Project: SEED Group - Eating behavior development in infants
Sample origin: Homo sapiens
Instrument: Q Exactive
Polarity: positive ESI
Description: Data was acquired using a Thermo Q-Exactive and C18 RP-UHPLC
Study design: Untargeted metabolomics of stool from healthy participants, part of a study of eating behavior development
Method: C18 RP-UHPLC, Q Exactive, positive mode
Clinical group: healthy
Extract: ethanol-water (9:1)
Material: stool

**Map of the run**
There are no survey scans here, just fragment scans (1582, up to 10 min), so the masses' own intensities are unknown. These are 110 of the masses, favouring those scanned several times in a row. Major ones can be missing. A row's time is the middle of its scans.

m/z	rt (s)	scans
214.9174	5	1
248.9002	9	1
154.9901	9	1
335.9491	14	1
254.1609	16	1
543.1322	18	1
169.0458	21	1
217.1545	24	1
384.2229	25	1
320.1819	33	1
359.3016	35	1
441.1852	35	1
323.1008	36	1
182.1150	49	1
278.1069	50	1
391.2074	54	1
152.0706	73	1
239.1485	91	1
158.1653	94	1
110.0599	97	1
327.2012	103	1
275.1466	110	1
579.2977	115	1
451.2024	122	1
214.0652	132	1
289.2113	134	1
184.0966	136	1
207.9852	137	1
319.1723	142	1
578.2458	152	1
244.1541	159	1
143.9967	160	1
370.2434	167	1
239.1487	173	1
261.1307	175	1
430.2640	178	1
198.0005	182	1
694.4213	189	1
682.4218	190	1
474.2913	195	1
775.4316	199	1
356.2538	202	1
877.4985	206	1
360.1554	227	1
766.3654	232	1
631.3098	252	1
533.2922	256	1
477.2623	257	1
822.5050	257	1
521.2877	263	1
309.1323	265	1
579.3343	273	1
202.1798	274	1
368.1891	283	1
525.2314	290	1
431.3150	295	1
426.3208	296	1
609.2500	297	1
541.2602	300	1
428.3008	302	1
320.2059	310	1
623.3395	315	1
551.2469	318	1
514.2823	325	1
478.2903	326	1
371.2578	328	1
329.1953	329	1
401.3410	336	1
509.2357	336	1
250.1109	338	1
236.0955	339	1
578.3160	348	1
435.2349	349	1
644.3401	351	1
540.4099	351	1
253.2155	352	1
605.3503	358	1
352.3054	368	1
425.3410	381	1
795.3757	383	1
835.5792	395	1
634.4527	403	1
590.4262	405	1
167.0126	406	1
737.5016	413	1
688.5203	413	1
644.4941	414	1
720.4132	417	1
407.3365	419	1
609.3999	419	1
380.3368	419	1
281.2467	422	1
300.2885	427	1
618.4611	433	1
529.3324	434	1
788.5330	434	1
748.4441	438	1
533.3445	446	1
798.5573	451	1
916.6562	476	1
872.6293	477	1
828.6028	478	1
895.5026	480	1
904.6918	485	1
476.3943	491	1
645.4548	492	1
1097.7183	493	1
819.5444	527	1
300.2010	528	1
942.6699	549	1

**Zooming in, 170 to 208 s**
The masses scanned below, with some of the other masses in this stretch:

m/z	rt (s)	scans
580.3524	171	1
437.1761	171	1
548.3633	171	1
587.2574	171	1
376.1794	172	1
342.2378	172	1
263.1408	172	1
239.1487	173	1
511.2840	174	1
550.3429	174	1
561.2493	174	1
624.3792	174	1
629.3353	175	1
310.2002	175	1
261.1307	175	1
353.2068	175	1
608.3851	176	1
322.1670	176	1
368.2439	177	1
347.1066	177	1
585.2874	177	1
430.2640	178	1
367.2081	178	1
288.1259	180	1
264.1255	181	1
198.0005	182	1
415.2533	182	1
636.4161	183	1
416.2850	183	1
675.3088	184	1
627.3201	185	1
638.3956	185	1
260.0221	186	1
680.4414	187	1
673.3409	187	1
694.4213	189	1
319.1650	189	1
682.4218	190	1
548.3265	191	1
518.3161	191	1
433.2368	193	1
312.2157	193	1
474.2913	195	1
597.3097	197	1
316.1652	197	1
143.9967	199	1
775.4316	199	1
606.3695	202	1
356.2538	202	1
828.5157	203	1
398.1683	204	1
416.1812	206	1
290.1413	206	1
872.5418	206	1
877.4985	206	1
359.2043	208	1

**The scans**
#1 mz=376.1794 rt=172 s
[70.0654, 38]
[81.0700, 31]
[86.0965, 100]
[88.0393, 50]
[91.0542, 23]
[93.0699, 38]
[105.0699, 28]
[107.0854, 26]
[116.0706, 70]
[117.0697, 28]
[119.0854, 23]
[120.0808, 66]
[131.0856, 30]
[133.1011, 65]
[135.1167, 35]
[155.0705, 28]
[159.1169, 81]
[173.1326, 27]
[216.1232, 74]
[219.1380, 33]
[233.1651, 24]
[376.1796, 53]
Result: Ion formula probably C17H30NO6S+.
Fragment ions:
376.1796: C17H30NO6S+ (precursor)
219.1380: C14H19O2+
216.1232: C10H18NO4+
173.1326: C13H17+
159.1169: C12H15+
155.0705: C8H11O3+
135.1167: C10H15+
131.0856: C10H11+
120.0808: C8H10N+
119.0854: C9H11+
117.0697: C9H9+
116.0706: C5H10NO2+
107.0854: C8H11+
105.0699: C8H9+
93.0699: C7H9+
91.0542: C7H7+
88.0393: C3H6NO2+
86.0965: C5H12N+
81.0700: C6H9+
70.0654: C4H8N+

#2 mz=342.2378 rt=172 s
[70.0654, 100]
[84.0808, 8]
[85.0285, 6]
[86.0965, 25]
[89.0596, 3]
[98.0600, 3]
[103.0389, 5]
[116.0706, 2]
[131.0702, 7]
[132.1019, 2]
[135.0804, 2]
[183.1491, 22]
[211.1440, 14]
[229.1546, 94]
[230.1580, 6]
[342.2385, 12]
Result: C17H31N3O4, seen as [M+H]+. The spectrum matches diprotin A, CCC(C)C(N)C(=O)N1CCCC1C(=O)NC(C(=O)O)C(C)CC (MSI level 2). No standard was run, so an isomer is possible. (Carboxylic acids and derivatives).
Fragment ions:
342.2385: C17H32N3O4+ (precursor)
229.1546: C11H21N2O3+
211.1440: C11H19N2O2+
183.1491: C10H19N2O+
132.1019: C6H14NO2+
116.0706: C5H10NO2+
98.0600: C5H8NO+
86.0965: C5H12N+
84.0808: C5H10N+
70.0654: C4H8N+

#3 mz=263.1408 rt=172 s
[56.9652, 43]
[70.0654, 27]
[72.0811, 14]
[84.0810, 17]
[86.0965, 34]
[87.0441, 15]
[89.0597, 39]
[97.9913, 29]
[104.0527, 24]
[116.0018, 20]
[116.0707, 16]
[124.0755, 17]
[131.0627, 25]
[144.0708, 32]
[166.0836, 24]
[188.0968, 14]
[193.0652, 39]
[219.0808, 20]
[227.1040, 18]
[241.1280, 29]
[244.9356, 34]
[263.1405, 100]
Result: Fragments with one fitting formula: 116.0707 C5H10NO2+, 89.0597 C4H9O2+, 87.0441 C4H7O2+, 86.0965 C5H12N+, 84.0810 C5H10N+, 72.0811 C4H10N+, 70.0654 C4H8N+. Commonly read as 89.0597 (polyethylene glycol unit), 86.0965 (leucine or isoleucine immonium), 84.0810 (lysine or pipecolate immonium), though other structures fit. No formula scored well. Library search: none.

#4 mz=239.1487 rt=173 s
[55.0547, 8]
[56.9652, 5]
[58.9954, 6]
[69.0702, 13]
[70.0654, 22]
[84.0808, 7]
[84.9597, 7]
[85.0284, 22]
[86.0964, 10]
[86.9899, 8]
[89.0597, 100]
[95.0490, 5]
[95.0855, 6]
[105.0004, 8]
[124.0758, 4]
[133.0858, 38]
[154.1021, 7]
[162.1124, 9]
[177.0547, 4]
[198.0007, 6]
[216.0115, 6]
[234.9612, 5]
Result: Fragments with one fitting formula: 89.0597 C4H9O2+, 86.0964 C5H12N+, 84.0808 C5H10N+, 70.0654 C4H8N+, 55.0547 C4H7+. Commonly read as 89.0597 (polyethylene glycol unit), 70.0654 (proline immonium), though other structures fit. No formula scored well. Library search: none.

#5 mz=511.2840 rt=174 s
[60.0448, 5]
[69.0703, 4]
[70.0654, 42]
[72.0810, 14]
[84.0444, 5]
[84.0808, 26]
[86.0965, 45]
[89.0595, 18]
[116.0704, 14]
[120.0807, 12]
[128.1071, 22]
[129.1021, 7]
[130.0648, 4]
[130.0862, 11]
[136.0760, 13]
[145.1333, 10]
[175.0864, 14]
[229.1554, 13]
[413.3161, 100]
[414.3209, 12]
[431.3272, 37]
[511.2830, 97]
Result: Losses from the precursor: SO3 to 431.3272. Fragments with one fitting formula: 136.0760 C8H10NO+, 128.1071 C7H14NO+, 120.0807 C8H10N+, 116.0704 C5H10NO2+, 89.0595 C4H9O2+, 86.0965 C5H12N+, 84.0808 C5H10N+, 72.0810 C4H10N+, 70.0654 C4H8N+. Commonly read as 89.0595 (polyethylene glycol unit), 86.0965 (leucine or isoleucine immonium), 84.0808 (lysine or pipecolate immonium), though other structures fit. Candidate ion formulas, none certain: C26H43N2O6S+ 0.18. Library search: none.

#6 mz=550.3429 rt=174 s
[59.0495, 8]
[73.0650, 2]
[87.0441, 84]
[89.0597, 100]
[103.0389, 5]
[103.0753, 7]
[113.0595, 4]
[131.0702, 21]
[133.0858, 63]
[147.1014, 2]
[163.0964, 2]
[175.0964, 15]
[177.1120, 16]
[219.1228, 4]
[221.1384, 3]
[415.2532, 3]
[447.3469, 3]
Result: C23H52NO13+; most likely C23H48O13 as [M+NH4]+. No structure assigned.
Fragment ions:
219.1228: C10H19O5+
177.1120: C8H17O4+
175.0964: C8H15O4+
131.0702: C6H11O3+
103.0753: C5H11O2+
103.0389: C4H7O3+
89.0597: C4H9O2+
87.0441: C4H7O2+
59.0495: C3H7O+

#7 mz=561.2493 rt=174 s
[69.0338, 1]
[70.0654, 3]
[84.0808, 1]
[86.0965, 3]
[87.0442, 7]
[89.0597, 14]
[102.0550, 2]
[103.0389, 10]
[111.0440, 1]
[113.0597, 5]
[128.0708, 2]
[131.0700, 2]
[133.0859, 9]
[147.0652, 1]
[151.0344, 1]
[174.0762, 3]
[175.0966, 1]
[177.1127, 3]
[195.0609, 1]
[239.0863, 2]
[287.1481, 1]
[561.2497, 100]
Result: Fragments with one fitting formula: 128.0708 C6H10NO2+, 103.0389 C4H7O3+, 102.0550 C4H8NO2+, 89.0597 C4H9O2+, 87.0442 C4H7O2+, 86.0965 C5H12N+, 84.0808 C5H10N+, 70.0654 C4H8N+, 69.0338 C4H5O+. Commonly read as 89.0597 (polyethylene glycol unit), 86.0965 (leucine or isoleucine immonium), 70.0654 (proline immonium), though other structures fit. Candidate ion formulas, none certain: C21H41N2O15+ 0.42. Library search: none.

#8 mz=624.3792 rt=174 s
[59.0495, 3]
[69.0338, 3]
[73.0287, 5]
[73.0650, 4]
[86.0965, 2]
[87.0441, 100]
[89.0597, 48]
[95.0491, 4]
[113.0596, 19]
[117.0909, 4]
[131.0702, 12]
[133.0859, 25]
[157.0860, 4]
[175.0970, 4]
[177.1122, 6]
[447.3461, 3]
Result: Ion formula probably C26H58NO15+. Another ion of the same compound would help confirm this.
Fragment ions:
177.1122: C8H17O4+
157.0860: C8H13O3+
131.0702: C6H11O3+
113.0596: C6H9O2+
95.0491: C6H7O+
89.0597: C4H9O2+
87.0441: C4H7O2+
73.0287: C3H5O2+

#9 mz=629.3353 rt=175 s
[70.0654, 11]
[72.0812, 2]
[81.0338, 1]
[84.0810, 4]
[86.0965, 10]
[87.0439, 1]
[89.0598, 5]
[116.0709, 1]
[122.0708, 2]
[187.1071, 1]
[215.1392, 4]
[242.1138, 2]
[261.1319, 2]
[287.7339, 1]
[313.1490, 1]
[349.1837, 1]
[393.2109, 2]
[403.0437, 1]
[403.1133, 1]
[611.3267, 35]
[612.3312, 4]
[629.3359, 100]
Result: Losses from the precursor: H2O to 611.3267. Fragments with one fitting formula: 122.0708 C6H8N3+, 89.0598 C4H9O2+, 86.0965 C5H12N+, 84.0810 C5H10N+, 72.0812 C4H10N+, 70.0654 C4H8N+. Commonly read as 86.0965 (leucine or isoleucine immonium), 70.0654 (proline immonium), though other structures fit. Candidate ion formulas, none certain: C33H49N4O6S+ 0.14; C25H45N10O9+ 0.10. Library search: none.

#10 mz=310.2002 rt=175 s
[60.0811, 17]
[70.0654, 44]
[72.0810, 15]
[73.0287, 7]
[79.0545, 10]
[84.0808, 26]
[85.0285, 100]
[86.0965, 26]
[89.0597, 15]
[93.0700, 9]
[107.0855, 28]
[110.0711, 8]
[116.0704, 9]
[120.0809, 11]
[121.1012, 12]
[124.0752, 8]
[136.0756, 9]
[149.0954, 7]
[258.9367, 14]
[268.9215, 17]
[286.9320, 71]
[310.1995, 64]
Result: C17H28NO4+; most likely C17H27NO4 as [M+H]+. No structure assigned. Class: Fatty Acyls.
Fragment ions:
310.1995: C17H28NO4+ (precursor)
149.0954: C10H13O+
136.0756: C8H10NO+
124.0752: C7H10NO+
121.1012: C9H13+
120.0809: C8H10N+
116.0704: C5H10NO2+
107.0855: C8H11+
93.0700: C7H9+
86.0965: C5H12N+
85.0285: C4H5O2+
84.0808: C5H10N+
79.0545: C6H7+
73.0287: C3H5O2+
72.0810: C4H10N+
70.0654: C4H8N+
60.0811: C3H10N+

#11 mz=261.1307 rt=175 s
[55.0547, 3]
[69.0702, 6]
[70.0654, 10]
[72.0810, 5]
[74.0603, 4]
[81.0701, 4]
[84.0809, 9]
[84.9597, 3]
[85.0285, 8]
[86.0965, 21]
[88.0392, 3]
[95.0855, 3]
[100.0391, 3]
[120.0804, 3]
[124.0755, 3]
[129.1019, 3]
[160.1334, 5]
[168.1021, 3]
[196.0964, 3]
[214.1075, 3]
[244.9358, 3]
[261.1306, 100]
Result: Fragments with one fitting formula: 120.0804 C8H10N+, 100.0391 C4H6NO2+, 95.0855 C7H11+, 88.0392 C3H6NO2+, 86.0965 C5H12N+, 84.0809 C5H10N+, 81.0701 C6H9+, 74.0603 C3H8NO+, 72.0810 C4H10N+, 70.0654 C4H8N+, 69.0702 C5H9+, 55.0547 C4H7+. Commonly read as 120.0804 (phenylalanine immonium), 86.0965 (leucine or isoleucine immonium), 84.0809 (lysine or pipecolate immonium), though other structures fit. No formula scored well. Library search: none.

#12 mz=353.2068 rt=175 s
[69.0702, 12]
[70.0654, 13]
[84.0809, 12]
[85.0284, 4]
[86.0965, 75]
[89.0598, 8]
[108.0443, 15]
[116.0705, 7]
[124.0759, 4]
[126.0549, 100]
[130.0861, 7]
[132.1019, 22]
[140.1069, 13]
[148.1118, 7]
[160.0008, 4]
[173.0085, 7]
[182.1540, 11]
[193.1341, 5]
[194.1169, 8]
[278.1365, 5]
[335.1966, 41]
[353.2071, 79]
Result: Best formula C18H28N2O5 as [M+H]+; not identified further.
Fragment ions:
353.2071: C18H29N2O5+ (precursor)
335.1966: C18H27N2O4+
194.1169: C11H16NO2+
193.1341: C11H17N2O+
182.1540: C11H20NO+
148.1118: C10H14N+
140.1069: C8H14NO+
132.1019: C6H14NO2+
130.0861: C6H12NO2+
126.0549: C6H8NO2+
124.0759: C7H10NO+
116.0705: C5H10NO2+
108.0443: C6H6NO+
86.0965: C5H12N+
85.0284: C4H5O2+
84.0809: C5H10N+
70.0654: C4H8N+
69.0702: C5H9+

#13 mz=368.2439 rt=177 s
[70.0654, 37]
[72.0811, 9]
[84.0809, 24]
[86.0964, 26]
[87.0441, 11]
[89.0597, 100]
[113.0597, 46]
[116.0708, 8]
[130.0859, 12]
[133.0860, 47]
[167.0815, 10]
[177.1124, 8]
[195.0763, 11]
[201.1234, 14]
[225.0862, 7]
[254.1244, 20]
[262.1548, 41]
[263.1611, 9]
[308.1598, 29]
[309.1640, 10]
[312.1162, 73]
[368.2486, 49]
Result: Ion formula probably C20H34NO5+.
Fragment ions:
262.1548: C16H22O3+•
130.0859: C6H12NO2+
116.0708: C5H10NO2+
113.0597: C6H9O2+
87.0441: C4H7O2+
86.0964: C5H12N+
84.0809: C5H10N+
72.0811: C4H10N+
70.0654: C4H8N+

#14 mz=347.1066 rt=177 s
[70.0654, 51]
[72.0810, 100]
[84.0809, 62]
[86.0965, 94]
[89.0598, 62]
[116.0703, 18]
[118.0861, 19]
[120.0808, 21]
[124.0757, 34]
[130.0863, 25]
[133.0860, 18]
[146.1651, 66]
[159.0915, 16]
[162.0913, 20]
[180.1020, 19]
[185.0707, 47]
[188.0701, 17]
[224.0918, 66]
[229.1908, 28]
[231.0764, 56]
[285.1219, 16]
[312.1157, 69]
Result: Fragments with one fitting formula: 159.0915 C10H11N2+, 146.1651 C7H20N3+, 130.0863 C6H12NO2+, 124.0757 C7H10NO+, 120.0808 C8H10N+, 118.0861 C5H12NO2+, 116.0703 C5H10NO2+, 89.0598 C4H9O2+, 86.0965 C5H12N+, 84.0809 C5H10N+, 72.0810 C4H10N+, 70.0654 C4H8N+. Commonly read as 159.0915 (tryptophan immonium), 120.0808 (phenylalanine immonium), 89.0598 (polyethylene glycol unit), though other structures fit. No formula scored well. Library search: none.

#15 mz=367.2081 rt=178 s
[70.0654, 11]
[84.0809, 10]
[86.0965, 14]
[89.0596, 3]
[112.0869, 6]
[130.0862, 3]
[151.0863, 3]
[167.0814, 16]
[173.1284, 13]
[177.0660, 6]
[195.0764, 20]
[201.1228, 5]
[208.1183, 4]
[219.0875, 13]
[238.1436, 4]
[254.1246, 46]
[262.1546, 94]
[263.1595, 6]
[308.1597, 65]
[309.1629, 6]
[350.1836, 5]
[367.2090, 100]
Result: Fragments with one fitting formula: 86.0965 C5H12N+, 84.0809 C5H10N+, 70.0654 C4H8N+. No formula scored well. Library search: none.

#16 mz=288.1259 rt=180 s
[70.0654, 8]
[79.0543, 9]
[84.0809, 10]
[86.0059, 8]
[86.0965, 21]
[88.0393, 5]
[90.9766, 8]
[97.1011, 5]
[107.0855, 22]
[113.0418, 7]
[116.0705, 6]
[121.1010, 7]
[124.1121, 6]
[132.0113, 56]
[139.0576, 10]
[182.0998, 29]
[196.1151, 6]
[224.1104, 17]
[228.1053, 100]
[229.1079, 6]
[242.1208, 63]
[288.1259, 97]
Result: C13H22NO4S+; most likely C13H21NO4S as [M+H]+. No structure assigned. Class: Carboxylic acids and derivatives.
Fragment ions:
288.1259: C13H22NO4S+ (precursor)
242.1208: C12H20NO2S+
228.1053: C11H18NO2S+
224.1104: C12H18NOS+
196.1151: C11H18NS+
182.0998: C10H16NS+
139.0576: C8H11S+
132.0113: C4H6NO2S+
124.1121: C8H14N+
121.1010: C9H13+
116.0705: C5H10NO2+
113.0418: C6H9S+
107.0855: C8H11+
97.1011: C7H13+
88.0393: C3H6NO2+
86.0965: C5H12N+
86.0059: C3H4NS+
84.0809: C5H10N+
79.0543: C6H7+
70.0654: C4H8N+

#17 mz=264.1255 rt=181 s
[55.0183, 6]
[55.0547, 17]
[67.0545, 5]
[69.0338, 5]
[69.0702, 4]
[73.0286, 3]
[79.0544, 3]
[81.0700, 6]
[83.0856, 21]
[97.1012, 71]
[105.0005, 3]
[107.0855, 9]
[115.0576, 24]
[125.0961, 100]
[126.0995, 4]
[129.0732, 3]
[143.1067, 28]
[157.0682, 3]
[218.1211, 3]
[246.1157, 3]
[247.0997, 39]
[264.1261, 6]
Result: The ion is C11H22NO4S+.
Fragment ions:
264.1261: C11H22NO4S+ (precursor)
247.0997: C11H19O4S+
143.1067: C8H15O2+
125.0961: C8H13O+
115.0576: C6H11S+
107.0855: C8H11+
97.1012: C7H13+
83.0856: C6H11+
81.0700: C6H9+
69.0702: C5H9+
69.0338: C4H5O+
67.0545: C5H7+
55.0547: C4H7+
55.0183: C3H3O+

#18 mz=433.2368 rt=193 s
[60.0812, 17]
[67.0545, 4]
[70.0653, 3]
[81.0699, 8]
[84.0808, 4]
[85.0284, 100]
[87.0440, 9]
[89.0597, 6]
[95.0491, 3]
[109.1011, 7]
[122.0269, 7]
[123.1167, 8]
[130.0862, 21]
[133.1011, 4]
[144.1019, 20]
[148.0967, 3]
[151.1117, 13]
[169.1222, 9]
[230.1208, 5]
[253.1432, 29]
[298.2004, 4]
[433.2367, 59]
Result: C20H37N2O6S+; most likely C20H36N2O6S as [M+H]+. No structure assigned.
Fragment ions:
433.2367: C20H37N2O6S+ (precursor)
253.1432: C14H21O4+
230.1208: C11H20NO2S+
169.1222: C10H17O2+
151.1117: C10H15O+
144.1019: C7H14NO2+
130.0862: C6H12NO2+
123.1167: C9H15+
122.0269: C3H8NO2S+
109.1011: C8H13+
89.0597: C4H9O2+
87.0440: C4H7O2+
85.0284: C4H5O2+
84.0808: C5H10N+
81.0699: C6H9+
67.0545: C5H7+
60.0812: C3H10N+
Possible structures for C20H36N2O6S [M+H]+ (probability):
CCCCCC=CC(CC(=O)OC(CC(=O)[O-])C[N+](C)(C)C)SCC(N)C(=O)O (in silico), p=0.14
CCCCCC=CC(CC(=O)OC(CCC(=O)[O-])[N+](C)(C)C)SCC(N)C(=O)O (in silico), p=0.03
none of these, p=0.83

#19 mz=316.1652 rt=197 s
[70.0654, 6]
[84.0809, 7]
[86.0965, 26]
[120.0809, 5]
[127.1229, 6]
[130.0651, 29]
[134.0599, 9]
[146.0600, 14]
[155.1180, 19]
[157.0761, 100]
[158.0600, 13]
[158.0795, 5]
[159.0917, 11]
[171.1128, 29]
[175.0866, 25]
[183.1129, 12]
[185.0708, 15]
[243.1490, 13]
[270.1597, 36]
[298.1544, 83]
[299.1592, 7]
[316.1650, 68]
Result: C17H21N3O3, [M+H]+, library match (level 2). SMILES CC(C)CC1NC(=O)C2CC3(O)c4ccccc4NC3N2C1=O Stereochemistry is not determined.
Fragment ions:
316.1650: C17H22N3O3+ (precursor)
298.1544: C17H20N3O2+
270.1597: C16H20N3O+
243.1490: C15H19N2O+
185.0708: C11H9N2O+
183.1129: C9H15N2O2+
175.0866: C10H11N2O+
171.1128: C8H15N2O2+
159.0917: C10H11N2+
158.0600: C10H8NO+
157.0761: C10H9N2+
155.1180: C8H15N2O+
146.0600: C9H8NO+
134.0599: C8H8NO+
130.0651: C9H8N+
127.1229: C7H15N2+
120.0809: C8H10N+
86.0965: C5H12N+
84.0809: C5H10N+

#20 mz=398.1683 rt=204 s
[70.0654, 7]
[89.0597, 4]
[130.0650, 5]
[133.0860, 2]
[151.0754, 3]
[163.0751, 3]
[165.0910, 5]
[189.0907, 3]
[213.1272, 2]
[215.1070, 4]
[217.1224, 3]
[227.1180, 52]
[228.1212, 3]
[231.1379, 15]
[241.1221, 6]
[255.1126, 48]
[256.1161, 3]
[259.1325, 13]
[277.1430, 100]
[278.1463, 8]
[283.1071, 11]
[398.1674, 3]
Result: Ion formula probably C21H24N3O5+. This scan alone may not settle the call.
Fragment ions:
398.1674: C21H24N3O5+ (precursor)
283.1071: C16H15N2O3+
277.1430: C16H21O4+
259.1325: C16H19O3+
255.1126: C15H15N2O2+
241.1221: C16H17O2+
231.1379: C15H19O2+
227.1180: C14H15N2O+
215.1070: C14H15O2+
165.0910: C10H13O2+
130.0650: C9H8N+
70.0654: C4H8N+

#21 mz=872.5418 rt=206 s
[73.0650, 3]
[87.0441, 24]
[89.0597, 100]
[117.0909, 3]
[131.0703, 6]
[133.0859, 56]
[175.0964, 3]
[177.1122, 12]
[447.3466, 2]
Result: Likely OCCOCCOCCOCCOCCOCCOCCOCCOCCOCCOCCOCCOCCOCCOCCOCCOCCOCCOCCO (C38H78O20, [M+NH4]+).
Fragment ions:
177.1122: C8H17O4+ (*CCOCCOCCOCCO)
131.0703: C6H11O3+
89.0597: C4H9O2+ (*CCOCCO)
87.0441: C4H7O2+
Possible structures for C38H78O20 [M+NH4]+ (probability):
OCCOCCOCCOCCOCCOCCOCCOCCOCCOCCOCCOCCOCCOCCOCCOCCOCCOCCOCCO, p=0.73
none of these, p=0.27

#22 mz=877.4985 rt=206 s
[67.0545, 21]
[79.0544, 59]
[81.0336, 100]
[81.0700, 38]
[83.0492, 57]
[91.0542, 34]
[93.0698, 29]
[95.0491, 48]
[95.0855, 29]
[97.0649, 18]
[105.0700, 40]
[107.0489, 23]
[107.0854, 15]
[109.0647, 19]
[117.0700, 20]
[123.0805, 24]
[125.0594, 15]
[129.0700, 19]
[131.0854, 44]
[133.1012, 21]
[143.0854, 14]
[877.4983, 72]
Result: Elutes with scan 21, and together they fit one molecule, C38H78O20, as [M+NH4]+ there and [M+Na]+ here. Without that clue: C40H77O20+; most likely C20H38O10 as [2M+H]+. No structure assigned. Another ion of the same compound would help confirm this.
Fragment ions:
877.4983: C40H77O20+ (precursor)
143.0854: C11H11+
131.0854: C10H11+
129.0700: C10H9+
125.0594: C7H9O2+
123.0805: C8H11O+
117.0700: C9H9+
109.0647: C7H9O+
107.0854: C8H11+
107.0489: C7H7O+
105.0700: C8H9+
97.0649: C6H9O+
95.0855: C7H11+
95.0491: C6H7O+
93.0698: C7H9+
91.0542: C7H7+
83.0492: C5H7O+
81.0700: C6H9+
81.0336: C5H5O+
79.0544: C6H7+
67.0545: C5H7+

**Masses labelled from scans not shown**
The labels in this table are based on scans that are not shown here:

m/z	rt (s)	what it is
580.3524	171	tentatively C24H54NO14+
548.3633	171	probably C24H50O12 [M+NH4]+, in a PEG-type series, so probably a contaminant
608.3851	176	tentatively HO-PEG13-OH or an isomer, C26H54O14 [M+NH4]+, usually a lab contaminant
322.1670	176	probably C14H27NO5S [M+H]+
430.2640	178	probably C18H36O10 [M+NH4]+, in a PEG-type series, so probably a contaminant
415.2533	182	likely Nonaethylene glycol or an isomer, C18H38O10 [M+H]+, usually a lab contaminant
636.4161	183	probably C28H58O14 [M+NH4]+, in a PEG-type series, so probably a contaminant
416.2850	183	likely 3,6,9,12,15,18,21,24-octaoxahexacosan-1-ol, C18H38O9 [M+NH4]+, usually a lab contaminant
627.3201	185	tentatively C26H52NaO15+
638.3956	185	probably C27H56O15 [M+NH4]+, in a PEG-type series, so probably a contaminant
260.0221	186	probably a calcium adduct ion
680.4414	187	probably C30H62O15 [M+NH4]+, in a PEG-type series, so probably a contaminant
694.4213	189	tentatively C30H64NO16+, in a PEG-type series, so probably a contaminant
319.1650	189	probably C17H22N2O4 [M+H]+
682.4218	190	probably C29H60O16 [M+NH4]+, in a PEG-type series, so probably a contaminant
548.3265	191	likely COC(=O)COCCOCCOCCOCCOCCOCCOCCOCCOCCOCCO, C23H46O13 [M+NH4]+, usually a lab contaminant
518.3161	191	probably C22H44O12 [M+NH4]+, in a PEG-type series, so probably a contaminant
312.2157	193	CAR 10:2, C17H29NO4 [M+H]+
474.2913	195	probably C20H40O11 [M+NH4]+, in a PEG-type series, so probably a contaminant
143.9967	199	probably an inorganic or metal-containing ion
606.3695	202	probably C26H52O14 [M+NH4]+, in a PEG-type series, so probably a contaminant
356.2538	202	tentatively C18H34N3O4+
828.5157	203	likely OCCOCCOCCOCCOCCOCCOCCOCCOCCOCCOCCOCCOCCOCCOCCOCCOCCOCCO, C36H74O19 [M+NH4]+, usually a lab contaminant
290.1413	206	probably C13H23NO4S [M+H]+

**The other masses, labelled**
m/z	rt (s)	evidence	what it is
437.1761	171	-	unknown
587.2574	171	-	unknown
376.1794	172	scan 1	tentatively C17H30NO6S+
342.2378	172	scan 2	putatively diprotin A or an isomer, C17H31N3O4 [M+H]+
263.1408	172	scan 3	unknown
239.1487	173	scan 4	unknown
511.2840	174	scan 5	unknown
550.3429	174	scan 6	probably C23H48O13 [M+NH4]+, in a PEG-type series, so probably a contaminant
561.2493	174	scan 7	unknown
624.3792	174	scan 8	tentatively C26H58NO15+
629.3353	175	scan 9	unknown
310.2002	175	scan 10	probably C17H27NO4 [M+H]+
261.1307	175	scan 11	unknown
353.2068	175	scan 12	probably C18H28N2O5 [M+H]+
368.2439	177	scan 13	tentatively C20H34NO5+
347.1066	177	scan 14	unknown
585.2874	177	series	likely a PEG-type polymer or detergent, one of a series with steps of C2H4O
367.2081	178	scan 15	unknown
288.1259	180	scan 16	probably C13H21NO4S [M+H]+
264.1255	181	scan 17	C11H22NO4S+
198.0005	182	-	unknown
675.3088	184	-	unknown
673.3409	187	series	likely a PEG-type polymer or detergent, one of a series with steps of C2H4O
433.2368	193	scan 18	probably C20H36N2O6S [M+H]+
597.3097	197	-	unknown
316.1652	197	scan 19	putatively CC(C)CC1NC(=O)C2CC3(O)c4ccccc4NC3N2C1=O or an isomer, C17H21N3O3 [M+H]+
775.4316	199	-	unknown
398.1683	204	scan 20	tentatively C21H24N3O5+
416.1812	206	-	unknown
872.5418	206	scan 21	likely OCCOCCOCCOCCOCCOCCOCCOCCOCCOCCOCCOCCOCCOCCOCCOCCOCCOCCOCCO, C38H78O20 [M+NH4]+, usually a lab contaminant
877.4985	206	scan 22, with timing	probably C20H38O10 [2M+H]+, though it may just be [M+Na]+ of the molecule that gives 872.5418 (C38H78O20), usually a lab contaminant
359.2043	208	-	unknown